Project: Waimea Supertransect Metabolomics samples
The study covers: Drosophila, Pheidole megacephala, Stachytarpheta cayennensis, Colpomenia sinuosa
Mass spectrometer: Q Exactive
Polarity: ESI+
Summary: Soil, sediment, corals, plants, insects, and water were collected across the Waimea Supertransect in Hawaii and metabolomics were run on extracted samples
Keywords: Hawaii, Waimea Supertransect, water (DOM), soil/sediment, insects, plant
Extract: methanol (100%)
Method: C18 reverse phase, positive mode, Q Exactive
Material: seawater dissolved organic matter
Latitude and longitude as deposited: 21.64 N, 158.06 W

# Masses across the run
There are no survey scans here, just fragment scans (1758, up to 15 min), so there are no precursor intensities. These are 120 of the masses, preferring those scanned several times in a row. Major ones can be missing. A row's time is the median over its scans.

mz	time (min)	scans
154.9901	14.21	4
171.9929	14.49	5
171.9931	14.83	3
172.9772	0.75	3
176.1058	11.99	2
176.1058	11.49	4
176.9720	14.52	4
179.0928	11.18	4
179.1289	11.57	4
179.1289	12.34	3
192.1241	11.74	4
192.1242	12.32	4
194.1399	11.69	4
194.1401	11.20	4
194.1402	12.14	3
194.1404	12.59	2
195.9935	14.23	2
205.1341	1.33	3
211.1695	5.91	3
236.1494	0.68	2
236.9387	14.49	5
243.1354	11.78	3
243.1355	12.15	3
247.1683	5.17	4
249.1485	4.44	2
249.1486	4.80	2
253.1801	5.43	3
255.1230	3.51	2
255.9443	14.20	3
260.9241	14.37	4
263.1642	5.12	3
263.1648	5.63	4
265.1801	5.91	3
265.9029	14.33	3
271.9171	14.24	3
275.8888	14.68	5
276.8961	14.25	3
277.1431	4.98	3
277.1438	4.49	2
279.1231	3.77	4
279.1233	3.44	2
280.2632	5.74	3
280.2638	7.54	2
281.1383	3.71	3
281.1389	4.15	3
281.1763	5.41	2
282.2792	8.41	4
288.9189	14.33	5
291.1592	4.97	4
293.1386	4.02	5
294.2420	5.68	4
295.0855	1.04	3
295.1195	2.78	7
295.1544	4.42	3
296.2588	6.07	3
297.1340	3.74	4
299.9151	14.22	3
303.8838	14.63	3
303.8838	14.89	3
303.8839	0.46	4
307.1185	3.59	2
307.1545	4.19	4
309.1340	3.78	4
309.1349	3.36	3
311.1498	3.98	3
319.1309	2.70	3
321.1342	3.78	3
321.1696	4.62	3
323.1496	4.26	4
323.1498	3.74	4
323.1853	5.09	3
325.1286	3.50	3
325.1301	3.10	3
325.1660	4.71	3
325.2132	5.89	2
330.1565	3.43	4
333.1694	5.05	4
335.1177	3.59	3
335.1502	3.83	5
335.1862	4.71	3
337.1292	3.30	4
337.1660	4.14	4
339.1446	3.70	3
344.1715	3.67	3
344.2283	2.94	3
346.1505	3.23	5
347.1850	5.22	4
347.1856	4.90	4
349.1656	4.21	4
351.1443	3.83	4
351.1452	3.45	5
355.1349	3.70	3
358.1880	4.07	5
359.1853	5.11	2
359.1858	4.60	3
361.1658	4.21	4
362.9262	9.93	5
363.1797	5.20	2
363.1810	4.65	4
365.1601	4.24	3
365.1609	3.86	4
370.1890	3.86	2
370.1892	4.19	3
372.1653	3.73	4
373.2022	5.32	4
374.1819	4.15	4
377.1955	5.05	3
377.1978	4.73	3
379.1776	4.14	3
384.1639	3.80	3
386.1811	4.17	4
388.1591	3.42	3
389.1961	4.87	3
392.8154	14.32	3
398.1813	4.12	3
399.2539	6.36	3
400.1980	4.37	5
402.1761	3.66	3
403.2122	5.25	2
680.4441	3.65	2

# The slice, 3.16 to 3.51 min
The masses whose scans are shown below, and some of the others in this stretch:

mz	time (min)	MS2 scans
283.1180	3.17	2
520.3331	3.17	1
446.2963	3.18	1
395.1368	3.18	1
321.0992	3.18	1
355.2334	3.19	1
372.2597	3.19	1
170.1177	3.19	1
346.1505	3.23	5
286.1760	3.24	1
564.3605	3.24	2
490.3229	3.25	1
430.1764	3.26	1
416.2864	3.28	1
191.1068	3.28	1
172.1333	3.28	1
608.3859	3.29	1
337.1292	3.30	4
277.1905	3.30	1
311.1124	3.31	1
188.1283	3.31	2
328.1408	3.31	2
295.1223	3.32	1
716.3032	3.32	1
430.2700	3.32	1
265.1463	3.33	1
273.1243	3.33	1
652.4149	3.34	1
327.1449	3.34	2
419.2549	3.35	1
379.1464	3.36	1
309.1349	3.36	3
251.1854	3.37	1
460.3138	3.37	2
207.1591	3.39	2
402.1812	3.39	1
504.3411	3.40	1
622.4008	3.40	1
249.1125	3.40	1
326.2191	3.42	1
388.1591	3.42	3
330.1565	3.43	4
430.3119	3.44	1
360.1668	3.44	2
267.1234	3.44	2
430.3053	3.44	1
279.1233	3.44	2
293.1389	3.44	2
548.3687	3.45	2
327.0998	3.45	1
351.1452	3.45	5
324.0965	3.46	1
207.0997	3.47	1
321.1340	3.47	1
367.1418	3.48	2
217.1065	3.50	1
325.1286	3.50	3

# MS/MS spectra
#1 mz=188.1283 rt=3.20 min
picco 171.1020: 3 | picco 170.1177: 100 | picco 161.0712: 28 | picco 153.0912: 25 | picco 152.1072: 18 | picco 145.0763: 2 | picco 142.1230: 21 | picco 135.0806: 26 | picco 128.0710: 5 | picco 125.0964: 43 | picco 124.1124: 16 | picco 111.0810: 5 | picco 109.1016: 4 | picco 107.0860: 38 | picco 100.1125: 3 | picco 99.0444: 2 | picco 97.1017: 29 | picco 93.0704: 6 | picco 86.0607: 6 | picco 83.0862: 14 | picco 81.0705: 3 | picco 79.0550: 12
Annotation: Tentatively 9-amino-9-oxononanoic acid, NC(=O)CCCCCCCC(=O)O (C9H17NO3, [M+H]+). Confidence 0.53. Class: Fatty Acyls.
Structure candidates for C9H17NO3 [M+H]+, most likely first:
  9-amino-9-oxononanoic acid, NC(=O)CCCCCCCC(=O)O 0.53
  8-amino-7-oxononanoic acid, CC(N)C(=O)CCCCCC(=O)O 0.07
  8-amino-2-methyl-8-oxooctanoic acid, CC(CCCCCC(N)=O)C(=O)O 0.05
  not listed 0.35
Peaks:
  79.0550 C6H7+
  83.0862 C6H11+
  86.0607 C4H8NO+
  93.0704 C7H9+
  97.1017 C7H13+
  107.0860 C8H11+
  109.1016 C8H13+
  111.0810 C7H11O+
  124.1124 C8H14N+
  125.0964 C8H13O+
  128.0710 C6H10NO2+
  135.0806 C9H11O+
  142.1230 C8H16NO+
  152.1072 C9H14NO+
  153.0912 C9H13O2+
  170.1177 C9H16NO2+

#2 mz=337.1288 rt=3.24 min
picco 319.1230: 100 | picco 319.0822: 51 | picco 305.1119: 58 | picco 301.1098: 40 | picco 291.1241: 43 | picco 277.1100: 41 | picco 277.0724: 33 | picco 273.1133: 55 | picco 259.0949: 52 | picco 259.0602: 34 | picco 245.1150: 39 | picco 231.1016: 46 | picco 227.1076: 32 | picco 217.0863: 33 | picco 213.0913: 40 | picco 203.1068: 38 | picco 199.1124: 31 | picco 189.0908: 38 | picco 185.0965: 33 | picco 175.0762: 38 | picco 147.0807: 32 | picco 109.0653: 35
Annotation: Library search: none. No formula scored well. Precursor loses 2 H2O to 301.1098, CH2O2 to 291.1241, CH2O2 + H2O to 273.1133, C6H10O5 to 175.0762. Small ions: 109.0653 C7H9O+.

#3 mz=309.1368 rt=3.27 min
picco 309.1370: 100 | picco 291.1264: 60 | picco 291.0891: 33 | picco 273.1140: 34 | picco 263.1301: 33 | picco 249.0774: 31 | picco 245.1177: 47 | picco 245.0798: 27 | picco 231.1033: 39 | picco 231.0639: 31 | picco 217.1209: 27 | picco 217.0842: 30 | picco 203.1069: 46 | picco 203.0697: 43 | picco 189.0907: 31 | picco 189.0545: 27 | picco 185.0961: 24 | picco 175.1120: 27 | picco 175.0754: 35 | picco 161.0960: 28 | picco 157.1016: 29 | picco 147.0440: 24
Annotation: Reads as calcium adduct ion (CaC13H26O4Na+). Confidence 0.61.

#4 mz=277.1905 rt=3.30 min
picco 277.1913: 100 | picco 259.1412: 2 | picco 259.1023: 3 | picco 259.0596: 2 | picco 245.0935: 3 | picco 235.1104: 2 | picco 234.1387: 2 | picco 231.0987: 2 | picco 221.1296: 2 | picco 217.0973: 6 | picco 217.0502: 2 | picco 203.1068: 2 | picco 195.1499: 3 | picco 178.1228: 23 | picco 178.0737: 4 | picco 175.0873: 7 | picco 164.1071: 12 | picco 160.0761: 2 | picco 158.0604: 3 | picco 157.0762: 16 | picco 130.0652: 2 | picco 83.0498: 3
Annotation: Reads as calcium adduct ion (CaC10H29N4O2+). Confidence 0.52.

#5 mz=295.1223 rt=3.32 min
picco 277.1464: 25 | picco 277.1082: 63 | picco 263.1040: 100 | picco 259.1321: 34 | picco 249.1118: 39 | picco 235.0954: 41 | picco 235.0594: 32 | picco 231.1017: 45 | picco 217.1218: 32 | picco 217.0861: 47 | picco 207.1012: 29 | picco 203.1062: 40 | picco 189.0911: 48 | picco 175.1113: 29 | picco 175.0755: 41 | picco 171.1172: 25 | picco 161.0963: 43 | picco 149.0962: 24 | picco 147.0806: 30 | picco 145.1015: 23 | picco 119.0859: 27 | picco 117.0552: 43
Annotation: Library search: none. No formula scored well. Small ions: 171.1172 C13H15+, 145.1015 C11H13+, 119.0859 C9H11+, 117.0552 C5H9O3+.

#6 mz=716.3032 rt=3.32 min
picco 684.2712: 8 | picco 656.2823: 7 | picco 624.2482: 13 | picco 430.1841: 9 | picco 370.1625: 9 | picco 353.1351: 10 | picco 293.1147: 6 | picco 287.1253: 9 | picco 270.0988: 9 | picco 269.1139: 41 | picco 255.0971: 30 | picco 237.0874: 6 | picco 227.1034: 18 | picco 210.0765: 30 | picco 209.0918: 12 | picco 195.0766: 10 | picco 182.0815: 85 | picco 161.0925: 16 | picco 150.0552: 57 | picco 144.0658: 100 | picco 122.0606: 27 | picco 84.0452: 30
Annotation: Best ion formula, uncertain: C30H46N5O15+. Confidence 0.54.
Peaks:
  84.0452 C4H6NO+
  122.0606 C7H8NO+
  144.0658 C6H10NO3+
  150.0552 C8H8NO2+
  161.0925 C6H13N2O3+
  182.0815 C9H12NO3+
  195.0766 C9H11N2O3+
  209.0918 C8H11N5O2+•
  210.0765 C10H12NO4+
  227.1034 C10H15N2O4+
  237.0874 C11H13N2O4+
  269.1139 C12H17N2O5+
  287.1253 C12H19N2O6+
  293.1147 C14H17N2O5+
  370.1625 C16H24N3O7+
  430.1841 C18H28N3O9+
  624.2482 C24H40N4O15+•
  656.2823 C28H42N5O13+

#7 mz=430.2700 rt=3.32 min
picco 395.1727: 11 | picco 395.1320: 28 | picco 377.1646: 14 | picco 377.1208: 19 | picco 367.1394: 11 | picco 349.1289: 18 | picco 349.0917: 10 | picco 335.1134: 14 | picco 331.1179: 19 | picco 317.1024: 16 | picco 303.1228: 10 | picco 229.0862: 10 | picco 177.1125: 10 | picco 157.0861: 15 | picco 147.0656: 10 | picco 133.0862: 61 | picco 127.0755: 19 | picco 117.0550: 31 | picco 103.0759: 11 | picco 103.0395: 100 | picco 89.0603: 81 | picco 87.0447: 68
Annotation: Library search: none. No formula scored well. Small ions: 117.0550 C5H9O3+, 103.0759 C5H11O2+, 103.0395 C4H7O3+, 89.0603 C4H9O2+, 87.0447 C4H7O2+.

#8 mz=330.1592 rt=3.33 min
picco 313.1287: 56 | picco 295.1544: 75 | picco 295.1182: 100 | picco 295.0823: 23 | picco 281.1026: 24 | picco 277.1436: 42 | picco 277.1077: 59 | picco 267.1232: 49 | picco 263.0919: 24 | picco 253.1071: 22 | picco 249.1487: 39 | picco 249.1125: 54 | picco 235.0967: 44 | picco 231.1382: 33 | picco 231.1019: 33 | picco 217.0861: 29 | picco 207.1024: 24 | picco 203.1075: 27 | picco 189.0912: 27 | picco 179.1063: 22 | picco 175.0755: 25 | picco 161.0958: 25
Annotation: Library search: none. No formula scored well.

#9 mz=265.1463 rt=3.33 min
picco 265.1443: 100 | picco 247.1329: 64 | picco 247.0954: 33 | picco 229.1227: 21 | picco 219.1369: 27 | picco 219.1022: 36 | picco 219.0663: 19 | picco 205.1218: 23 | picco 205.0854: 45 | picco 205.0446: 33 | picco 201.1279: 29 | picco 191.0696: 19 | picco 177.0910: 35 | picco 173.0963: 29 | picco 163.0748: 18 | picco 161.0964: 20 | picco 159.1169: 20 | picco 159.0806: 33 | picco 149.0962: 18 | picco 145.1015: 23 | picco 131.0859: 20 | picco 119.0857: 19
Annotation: Best ion formula, uncertain: C15H21O4+. Confidence 0.80.
Peaks:
  119.0857 C9H11+
  131.0859 C10H11+
  145.1015 C11H13+
  149.0962 C10H13O+
  159.0806 C11H11O+
  159.1169 C12H15+
  161.0964 C11H13O+
  173.0963 C12H13O+
  177.0910 C11H13O2+
  201.1279 C14H17O+
  219.1022 C13H15O3+
  229.1227 C15H17O2+
  247.1329 C15H19O3+
  265.1443 C15H21O4+ precursor

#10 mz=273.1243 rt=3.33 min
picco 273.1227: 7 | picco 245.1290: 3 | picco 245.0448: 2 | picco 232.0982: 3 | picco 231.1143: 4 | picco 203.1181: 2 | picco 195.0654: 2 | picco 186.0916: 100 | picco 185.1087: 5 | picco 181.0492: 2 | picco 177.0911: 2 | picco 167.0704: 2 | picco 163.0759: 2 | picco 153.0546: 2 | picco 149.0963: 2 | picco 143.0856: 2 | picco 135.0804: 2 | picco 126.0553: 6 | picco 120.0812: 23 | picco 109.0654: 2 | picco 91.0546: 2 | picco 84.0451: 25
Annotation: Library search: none. Tentative formulas, best first: C15H17N2O3+ 0.33. Small ions: 120.0812 C8H10N+, 84.0451 C4H6NO+.

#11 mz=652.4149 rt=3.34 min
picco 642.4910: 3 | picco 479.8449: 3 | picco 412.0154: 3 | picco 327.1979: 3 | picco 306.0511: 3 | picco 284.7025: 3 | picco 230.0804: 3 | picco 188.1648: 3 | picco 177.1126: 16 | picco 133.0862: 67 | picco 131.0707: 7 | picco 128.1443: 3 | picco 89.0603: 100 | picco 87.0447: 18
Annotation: [M+NH4]+ of C28H58O15, probably HO-PEG14-OH, OCCOCCOCCOCCOCCOCCOCCOCCOCCOCCOCCOCCOCCOCCO. Confidence 0.85. Class: Organooxygen compounds.
Structure candidates for C28H58O15 [M+NH4]+, most likely first:
  HO-PEG14-OH, OCCOCCOCCOCCOCCOCCOCCOCCOCCOCCOCCOCCOCCOCCO 0.85
  not listed 0.15
Peaks:
  87.0447 C4H7O2+
  89.0603 C4H9O2+ from *CCOCCO
  131.0707 C6H11O3+
  133.0862 C6H13O3+ from *CCOCCOCCO
  177.1126 C8H17O4+ from *CCOCCOCCOCCO

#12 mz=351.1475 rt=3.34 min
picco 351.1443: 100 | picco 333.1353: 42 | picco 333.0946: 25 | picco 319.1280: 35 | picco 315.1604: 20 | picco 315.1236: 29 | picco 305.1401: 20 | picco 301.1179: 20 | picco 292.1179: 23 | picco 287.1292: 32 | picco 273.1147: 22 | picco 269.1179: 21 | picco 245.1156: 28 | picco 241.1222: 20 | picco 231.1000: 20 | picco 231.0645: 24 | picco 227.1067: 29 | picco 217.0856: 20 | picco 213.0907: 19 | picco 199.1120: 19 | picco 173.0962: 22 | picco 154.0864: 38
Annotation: Reads as calcium adduct ion (CaC15H25N3O4+). Confidence 0.53.

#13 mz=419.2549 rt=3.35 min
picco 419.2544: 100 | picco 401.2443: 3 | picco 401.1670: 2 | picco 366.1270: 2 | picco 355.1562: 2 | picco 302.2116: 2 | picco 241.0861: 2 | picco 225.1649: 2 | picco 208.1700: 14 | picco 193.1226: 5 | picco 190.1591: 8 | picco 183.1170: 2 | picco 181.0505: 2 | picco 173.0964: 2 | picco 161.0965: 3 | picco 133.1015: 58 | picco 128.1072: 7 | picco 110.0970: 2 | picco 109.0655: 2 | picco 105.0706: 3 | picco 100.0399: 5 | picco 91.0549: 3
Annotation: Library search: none. Tentative formulas, best first: C23H35N2O5+ 0.70. The first would be C23H34N2O5 as [M+H]+. Under C23H35N2O5+: assigned ions: 401.2443 C23H33N2O4+, 208.1700 C13H22NO+, 193.1226 C12H17O2+, 190.1591 C13H20N+, 161.0965 C11H13O+, 133.1015 C10H13+, 128.1072 C7H14NO+, 105.0706 C8H9+, 100.0399 C4H6NO2+, 91.0549 C7H7+.

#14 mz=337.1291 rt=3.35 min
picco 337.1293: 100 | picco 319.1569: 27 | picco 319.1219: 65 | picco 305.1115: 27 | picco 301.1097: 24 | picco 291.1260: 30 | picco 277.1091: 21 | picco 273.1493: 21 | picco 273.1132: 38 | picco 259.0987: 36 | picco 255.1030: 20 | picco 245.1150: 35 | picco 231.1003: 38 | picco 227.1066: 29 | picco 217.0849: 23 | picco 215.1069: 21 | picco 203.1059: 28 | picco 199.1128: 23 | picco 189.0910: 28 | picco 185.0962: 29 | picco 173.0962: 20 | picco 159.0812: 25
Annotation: Ion formula C17H21O7+; adduct and structure open. Confidence 0.99.
Peaks:
  159.0812 C11H11O+
  173.0962 C12H13O+
  185.0962 C13H13O+
  189.0910 C12H13O2+
  199.1128 C14H15O+
  215.1069 C14H15O2+
  227.1066 C15H15O2+
  255.1030 C16H15O3+
  259.0987 C15H15O4+
  273.1132 C16H17O4+
  277.1091 C15H17O5+
  301.1097 C17H17O5+
  337.1293 C17H21O7+ precursor

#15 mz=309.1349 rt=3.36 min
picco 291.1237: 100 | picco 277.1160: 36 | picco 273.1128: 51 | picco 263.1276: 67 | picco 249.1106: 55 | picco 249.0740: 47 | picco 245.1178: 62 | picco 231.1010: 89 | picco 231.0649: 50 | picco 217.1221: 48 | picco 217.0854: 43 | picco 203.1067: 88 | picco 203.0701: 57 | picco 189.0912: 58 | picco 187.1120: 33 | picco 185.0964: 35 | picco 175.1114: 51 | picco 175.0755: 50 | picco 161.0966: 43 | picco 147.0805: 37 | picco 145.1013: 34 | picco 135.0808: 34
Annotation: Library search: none. No formula scored well. Small ions: 145.1013 C11H13+.

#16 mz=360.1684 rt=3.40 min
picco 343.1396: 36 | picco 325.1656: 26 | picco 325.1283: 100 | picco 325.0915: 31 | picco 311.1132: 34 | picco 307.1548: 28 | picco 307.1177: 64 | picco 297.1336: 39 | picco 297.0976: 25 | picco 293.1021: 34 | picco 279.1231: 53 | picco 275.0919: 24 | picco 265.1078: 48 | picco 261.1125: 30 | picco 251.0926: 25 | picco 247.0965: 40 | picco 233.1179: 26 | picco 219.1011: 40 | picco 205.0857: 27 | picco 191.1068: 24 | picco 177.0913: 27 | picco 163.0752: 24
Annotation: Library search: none. No formula scored well.

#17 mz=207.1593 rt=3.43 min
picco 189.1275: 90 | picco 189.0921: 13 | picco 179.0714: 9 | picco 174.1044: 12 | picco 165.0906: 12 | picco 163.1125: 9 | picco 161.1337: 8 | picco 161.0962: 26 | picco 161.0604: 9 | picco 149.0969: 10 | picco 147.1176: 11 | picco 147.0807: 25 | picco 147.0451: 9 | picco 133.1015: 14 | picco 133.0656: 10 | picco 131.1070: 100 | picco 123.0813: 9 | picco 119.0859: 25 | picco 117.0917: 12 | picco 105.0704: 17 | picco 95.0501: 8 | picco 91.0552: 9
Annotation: Ion C10H23O4+, likely [M+H]+ of C10H22O4; structure open.

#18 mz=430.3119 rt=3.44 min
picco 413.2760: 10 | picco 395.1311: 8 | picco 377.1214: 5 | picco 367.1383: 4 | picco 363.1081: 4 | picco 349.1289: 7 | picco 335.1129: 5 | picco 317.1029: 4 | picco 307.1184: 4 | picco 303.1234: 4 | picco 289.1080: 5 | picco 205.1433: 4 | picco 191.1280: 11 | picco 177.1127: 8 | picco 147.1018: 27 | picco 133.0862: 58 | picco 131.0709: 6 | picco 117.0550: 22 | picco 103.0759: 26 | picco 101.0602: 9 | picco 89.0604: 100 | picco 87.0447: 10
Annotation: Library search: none. No formula scored well. Small ions: 131.0709 C6H11O3+, 117.0550 C5H9O3+, 103.0759 C5H11O2+, 101.0602 C5H9O2+, 89.0604 C4H9O2+, 87.0447 C4H7O2+.

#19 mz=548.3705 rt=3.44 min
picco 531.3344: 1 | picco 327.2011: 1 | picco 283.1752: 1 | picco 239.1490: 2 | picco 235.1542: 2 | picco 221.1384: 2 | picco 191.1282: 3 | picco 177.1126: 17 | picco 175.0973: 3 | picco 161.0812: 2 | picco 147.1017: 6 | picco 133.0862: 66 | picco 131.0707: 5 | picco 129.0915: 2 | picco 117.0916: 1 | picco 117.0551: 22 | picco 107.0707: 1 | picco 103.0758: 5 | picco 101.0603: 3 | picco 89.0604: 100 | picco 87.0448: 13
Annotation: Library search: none. Tentative formulas, best first: C28H55NO7P+ 0.56. The first would be C28H54NO7P as [M+H]+. Under C28H55NO7P+: assigned ions: 147.1017 C7H15O3+, 131.0707 C6H11O3+, 117.0551 C5H9O3+, 103.0758 C5H11O2+, 87.0448 C4H7O2+.

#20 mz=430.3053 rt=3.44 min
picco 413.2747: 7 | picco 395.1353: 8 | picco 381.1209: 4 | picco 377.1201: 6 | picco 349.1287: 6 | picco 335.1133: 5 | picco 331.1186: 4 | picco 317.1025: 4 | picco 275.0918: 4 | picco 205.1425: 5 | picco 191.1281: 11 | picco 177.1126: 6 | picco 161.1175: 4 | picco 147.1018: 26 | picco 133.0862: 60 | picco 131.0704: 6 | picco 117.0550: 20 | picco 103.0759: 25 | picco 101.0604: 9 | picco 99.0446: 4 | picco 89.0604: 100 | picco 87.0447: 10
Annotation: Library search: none. No formula scored well. Small ions: 117.0550 C5H9O3+, 103.0759 C5H11O2+, 101.0604 C5H9O2+, 89.0604 C4H9O2+, 87.0447 C4H7O2+.

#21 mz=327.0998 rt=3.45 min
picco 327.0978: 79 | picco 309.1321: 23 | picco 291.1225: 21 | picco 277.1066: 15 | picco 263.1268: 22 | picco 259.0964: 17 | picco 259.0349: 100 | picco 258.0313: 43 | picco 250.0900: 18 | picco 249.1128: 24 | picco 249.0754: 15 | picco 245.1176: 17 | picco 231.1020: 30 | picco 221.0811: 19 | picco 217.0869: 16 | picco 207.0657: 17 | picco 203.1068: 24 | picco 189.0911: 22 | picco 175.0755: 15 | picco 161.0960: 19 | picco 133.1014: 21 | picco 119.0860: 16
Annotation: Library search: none. No formula scored well. Small ions: 133.1014 C10H13+, 119.0860 C9H11+.

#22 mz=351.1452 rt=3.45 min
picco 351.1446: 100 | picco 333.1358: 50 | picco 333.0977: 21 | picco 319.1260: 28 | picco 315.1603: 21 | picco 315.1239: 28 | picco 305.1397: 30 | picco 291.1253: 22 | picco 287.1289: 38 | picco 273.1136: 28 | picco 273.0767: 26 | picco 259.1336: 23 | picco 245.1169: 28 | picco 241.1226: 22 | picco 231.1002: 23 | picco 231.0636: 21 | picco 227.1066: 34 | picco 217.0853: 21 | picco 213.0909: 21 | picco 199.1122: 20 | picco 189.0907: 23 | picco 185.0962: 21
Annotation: Ion C18H23O7+, likely [M+H]+ of C18H22O7; structure open. This scan alone may not settle the call. Confidence 0.89.
Peaks:
  185.0962 C13H13O+
  199.1122 C14H15O+
  213.0909 C14H13O2+
  227.1066 C15H15O2+
  241.1226 C16H17O2+
  259.1336 C16H19O3+
  273.0767 C15H13O5+
  273.1136 C16H17O4+
  287.1289 C17H19O4+
  291.1253 C16H19O5+
  305.1397 C17H21O5+
  315.1239 C18H19O5+
  333.1358 C18H21O6+
  351.1446 C18H23O7+ precursor

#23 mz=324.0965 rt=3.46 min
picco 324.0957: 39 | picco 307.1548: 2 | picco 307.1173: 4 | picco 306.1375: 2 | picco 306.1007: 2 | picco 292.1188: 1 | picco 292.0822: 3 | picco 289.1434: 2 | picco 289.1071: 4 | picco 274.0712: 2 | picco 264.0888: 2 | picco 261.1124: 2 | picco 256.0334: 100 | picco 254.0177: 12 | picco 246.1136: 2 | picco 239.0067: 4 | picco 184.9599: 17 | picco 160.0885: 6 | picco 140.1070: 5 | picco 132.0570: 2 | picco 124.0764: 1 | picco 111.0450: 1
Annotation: Best ion formula, uncertain: C16H23BrNO+. Confidence 0.58.
Peaks:
  140.1070 C8H14NO+
  184.9599 C7H6BrO+
  254.0177 C11H13BrNO+
  256.0334 C11H15BrNO+
  324.0957 C16H23BrNO+ precursor

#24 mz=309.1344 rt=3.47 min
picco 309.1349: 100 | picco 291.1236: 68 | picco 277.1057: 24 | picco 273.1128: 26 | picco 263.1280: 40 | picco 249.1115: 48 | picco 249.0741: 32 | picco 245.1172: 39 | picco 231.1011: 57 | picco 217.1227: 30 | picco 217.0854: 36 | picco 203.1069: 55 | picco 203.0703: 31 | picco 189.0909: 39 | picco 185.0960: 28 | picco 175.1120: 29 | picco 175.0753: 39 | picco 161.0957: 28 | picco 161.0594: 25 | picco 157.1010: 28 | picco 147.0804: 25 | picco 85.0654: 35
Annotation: Ion C16H21O6+, likely [M+H]+ of C16H20O6; structure open. Confidence 0.78.
Peaks:
  85.0654 C5H9O+
  147.0804 C10H11O+
  157.1010 C12H13+
  175.0753 C11H11O2+
  175.1120 C12H15O+
  185.0960 C13H13O+
  189.0909 C12H13O2+
  203.0703 C12H11O3+
  203.1069 C13H15O2+
  217.1227 C14H17O2+
  245.1172 C15H17O3+
  263.1280 C15H19O4+
  273.1128 C16H17O4+
  291.1236 C16H19O5+
  309.1349 C16H21O6+ precursor

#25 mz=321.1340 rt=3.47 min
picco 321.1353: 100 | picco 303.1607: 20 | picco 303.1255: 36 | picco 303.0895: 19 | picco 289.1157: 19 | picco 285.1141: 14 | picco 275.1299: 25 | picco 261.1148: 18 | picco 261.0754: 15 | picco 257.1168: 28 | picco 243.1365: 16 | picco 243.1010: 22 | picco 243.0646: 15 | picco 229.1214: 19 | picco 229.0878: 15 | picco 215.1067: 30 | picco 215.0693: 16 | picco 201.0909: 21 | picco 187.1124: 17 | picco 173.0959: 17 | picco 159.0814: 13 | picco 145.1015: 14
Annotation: Ion C17H21O6+, likely [M+H]+ of C17H20O6; structure open. This scan alone may not settle the call. Confidence 0.73.
Peaks:
  145.1015 C11H13+
  159.0814 C11H11O+
  173.0959 C12H13O+
  187.1124 C13H15O+
  201.0909 C13H13O2+
  215.1067 C14H15O2+
  229.0878 C14H13O3+
  275.1299 C16H19O4+
  285.1141 C17H17O4+
  321.1353 C17H21O6+ precursor

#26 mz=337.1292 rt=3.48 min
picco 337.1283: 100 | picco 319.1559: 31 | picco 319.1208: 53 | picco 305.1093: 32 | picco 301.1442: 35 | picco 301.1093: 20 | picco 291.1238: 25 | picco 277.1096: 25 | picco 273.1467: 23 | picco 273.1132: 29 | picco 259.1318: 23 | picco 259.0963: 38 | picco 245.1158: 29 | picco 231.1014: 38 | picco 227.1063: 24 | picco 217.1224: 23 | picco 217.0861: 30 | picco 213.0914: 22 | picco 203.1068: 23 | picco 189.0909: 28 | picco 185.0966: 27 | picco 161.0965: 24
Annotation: Ion C17H21O7+, likely [M+H]+ of C17H20O7; structure open. Confidence 0.70.
Peaks:
  161.0965 C11H13O+
  185.0966 C13H13O+
  189.0909 C12H13O2+
  203.1068 C13H15O2+
  213.0914 C14H13O2+
  217.0861 C13H13O3+
  217.1224 C14H17O2+
  231.1014 C14H15O3+
  259.0963 C15H15O4+
  273.1132 C16H17O4+
  277.1096 C15H17O5+
  291.1238 C16H19O5+
  301.1093 C17H17O5+
  337.1283 C17H21O7+ precursor

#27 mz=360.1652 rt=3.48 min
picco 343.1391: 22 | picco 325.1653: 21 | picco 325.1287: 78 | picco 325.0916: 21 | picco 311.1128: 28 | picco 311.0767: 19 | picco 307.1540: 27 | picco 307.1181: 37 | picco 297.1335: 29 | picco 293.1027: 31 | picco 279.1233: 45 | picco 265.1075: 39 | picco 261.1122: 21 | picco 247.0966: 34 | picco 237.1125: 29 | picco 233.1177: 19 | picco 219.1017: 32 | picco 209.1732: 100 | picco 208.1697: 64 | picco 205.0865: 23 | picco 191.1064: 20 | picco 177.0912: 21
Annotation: Ion formula C16H26NO8+; adduct and structure open. Confidence 0.98.
Peaks:
  177.0912 C11H13O2+
  208.1697 C13H22NO+
  219.1017 C13H15O3+
  233.1177 C14H17O3+
  237.1125 C13H17O4+
  247.0966 C14H15O4+
  261.1122 C15H17O4+
  265.1075 C14H17O5+
  279.1233 C15H19O5+
  293.1027 C15H17O6+
  297.1335 C15H21O6+
  307.1181 C16H19O6+
  311.1128 C15H19O7+
  325.1287 C16H21O7+
  343.1391 C16H23O8+

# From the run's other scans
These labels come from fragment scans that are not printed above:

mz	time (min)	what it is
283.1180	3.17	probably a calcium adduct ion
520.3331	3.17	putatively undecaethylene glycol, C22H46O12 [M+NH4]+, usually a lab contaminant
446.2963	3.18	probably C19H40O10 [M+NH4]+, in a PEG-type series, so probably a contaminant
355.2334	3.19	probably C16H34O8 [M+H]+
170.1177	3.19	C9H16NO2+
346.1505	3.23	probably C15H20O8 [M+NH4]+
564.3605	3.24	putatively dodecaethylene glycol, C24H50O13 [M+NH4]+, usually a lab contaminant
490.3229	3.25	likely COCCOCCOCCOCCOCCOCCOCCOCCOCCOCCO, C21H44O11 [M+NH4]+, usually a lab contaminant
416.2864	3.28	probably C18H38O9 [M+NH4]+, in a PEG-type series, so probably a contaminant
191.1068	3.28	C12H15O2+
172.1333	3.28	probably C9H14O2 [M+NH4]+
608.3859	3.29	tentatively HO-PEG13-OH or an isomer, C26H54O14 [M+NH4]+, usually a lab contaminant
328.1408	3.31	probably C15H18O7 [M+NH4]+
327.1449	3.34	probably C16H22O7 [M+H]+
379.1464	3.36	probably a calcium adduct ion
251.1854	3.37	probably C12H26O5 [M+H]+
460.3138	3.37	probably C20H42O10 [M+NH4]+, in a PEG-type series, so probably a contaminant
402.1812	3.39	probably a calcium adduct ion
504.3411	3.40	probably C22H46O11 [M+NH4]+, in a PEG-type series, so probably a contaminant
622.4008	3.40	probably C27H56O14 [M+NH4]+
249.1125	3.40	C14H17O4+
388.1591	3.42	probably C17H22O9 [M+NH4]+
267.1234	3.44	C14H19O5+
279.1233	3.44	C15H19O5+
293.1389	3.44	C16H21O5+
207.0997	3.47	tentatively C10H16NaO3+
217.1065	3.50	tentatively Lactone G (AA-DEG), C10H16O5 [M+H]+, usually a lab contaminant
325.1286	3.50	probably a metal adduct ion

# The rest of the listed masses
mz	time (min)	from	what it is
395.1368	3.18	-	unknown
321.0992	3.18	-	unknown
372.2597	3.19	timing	probably [M+NH4]+ of the molecule that gives 355.2334 (C16H34O8)
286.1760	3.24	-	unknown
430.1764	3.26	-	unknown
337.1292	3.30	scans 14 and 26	probably C17H20O7 [M+H]+
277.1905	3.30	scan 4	probably a calcium adduct ion
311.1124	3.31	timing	probably [M+H-H2O]+ of the molecule that gives 346.1505 (C15H20O8)
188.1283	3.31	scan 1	tentatively 9-amino-9-oxononanoic acid, C9H17NO3 [M+H]+
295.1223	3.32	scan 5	unknown
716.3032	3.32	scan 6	tentatively C30H46N5O15+
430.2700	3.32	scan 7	unknown
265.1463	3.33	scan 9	tentatively C15H21O4+
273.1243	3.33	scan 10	unknown
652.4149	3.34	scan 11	likely HO-PEG14-OH, C28H58O15 [M+NH4]+, usually a lab contaminant
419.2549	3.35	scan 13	unknown
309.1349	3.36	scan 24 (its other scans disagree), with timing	probably [M+H-H2O]+ of the molecule that gives 327.1449 (C16H22O7)
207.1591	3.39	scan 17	probably C10H22O4 [M+H]+
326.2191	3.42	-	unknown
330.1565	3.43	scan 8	unknown
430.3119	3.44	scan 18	unknown
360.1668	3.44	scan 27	C16H26NO8+
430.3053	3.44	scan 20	unknown
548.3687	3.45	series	likely a PEG-type polymer or detergent, one of a series with steps of C2H4O
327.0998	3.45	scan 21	unknown
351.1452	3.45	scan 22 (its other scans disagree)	probably C18H22O7 [M+H]+
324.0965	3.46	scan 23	tentatively C16H23BrNO+
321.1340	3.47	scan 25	probably C17H20O6 [M+H]+
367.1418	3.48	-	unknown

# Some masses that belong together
- At 3.19 min, 2 masses probably come from one molecule, C16H34O8: 355.2334 [M+H]+ and 372.2597 [M+NH4]+.
- At 3.23 min, 2 masses probably come from one molecule, C15H20O8: 346.1505 [M+NH4]+ and 311.1124 [M+H-H2O]+.
- At 3.34 min, 2 masses probably come from one molecule, C16H22O7: 327.1449 [M+H]+ and 309.1349 [M+H-H2O]+.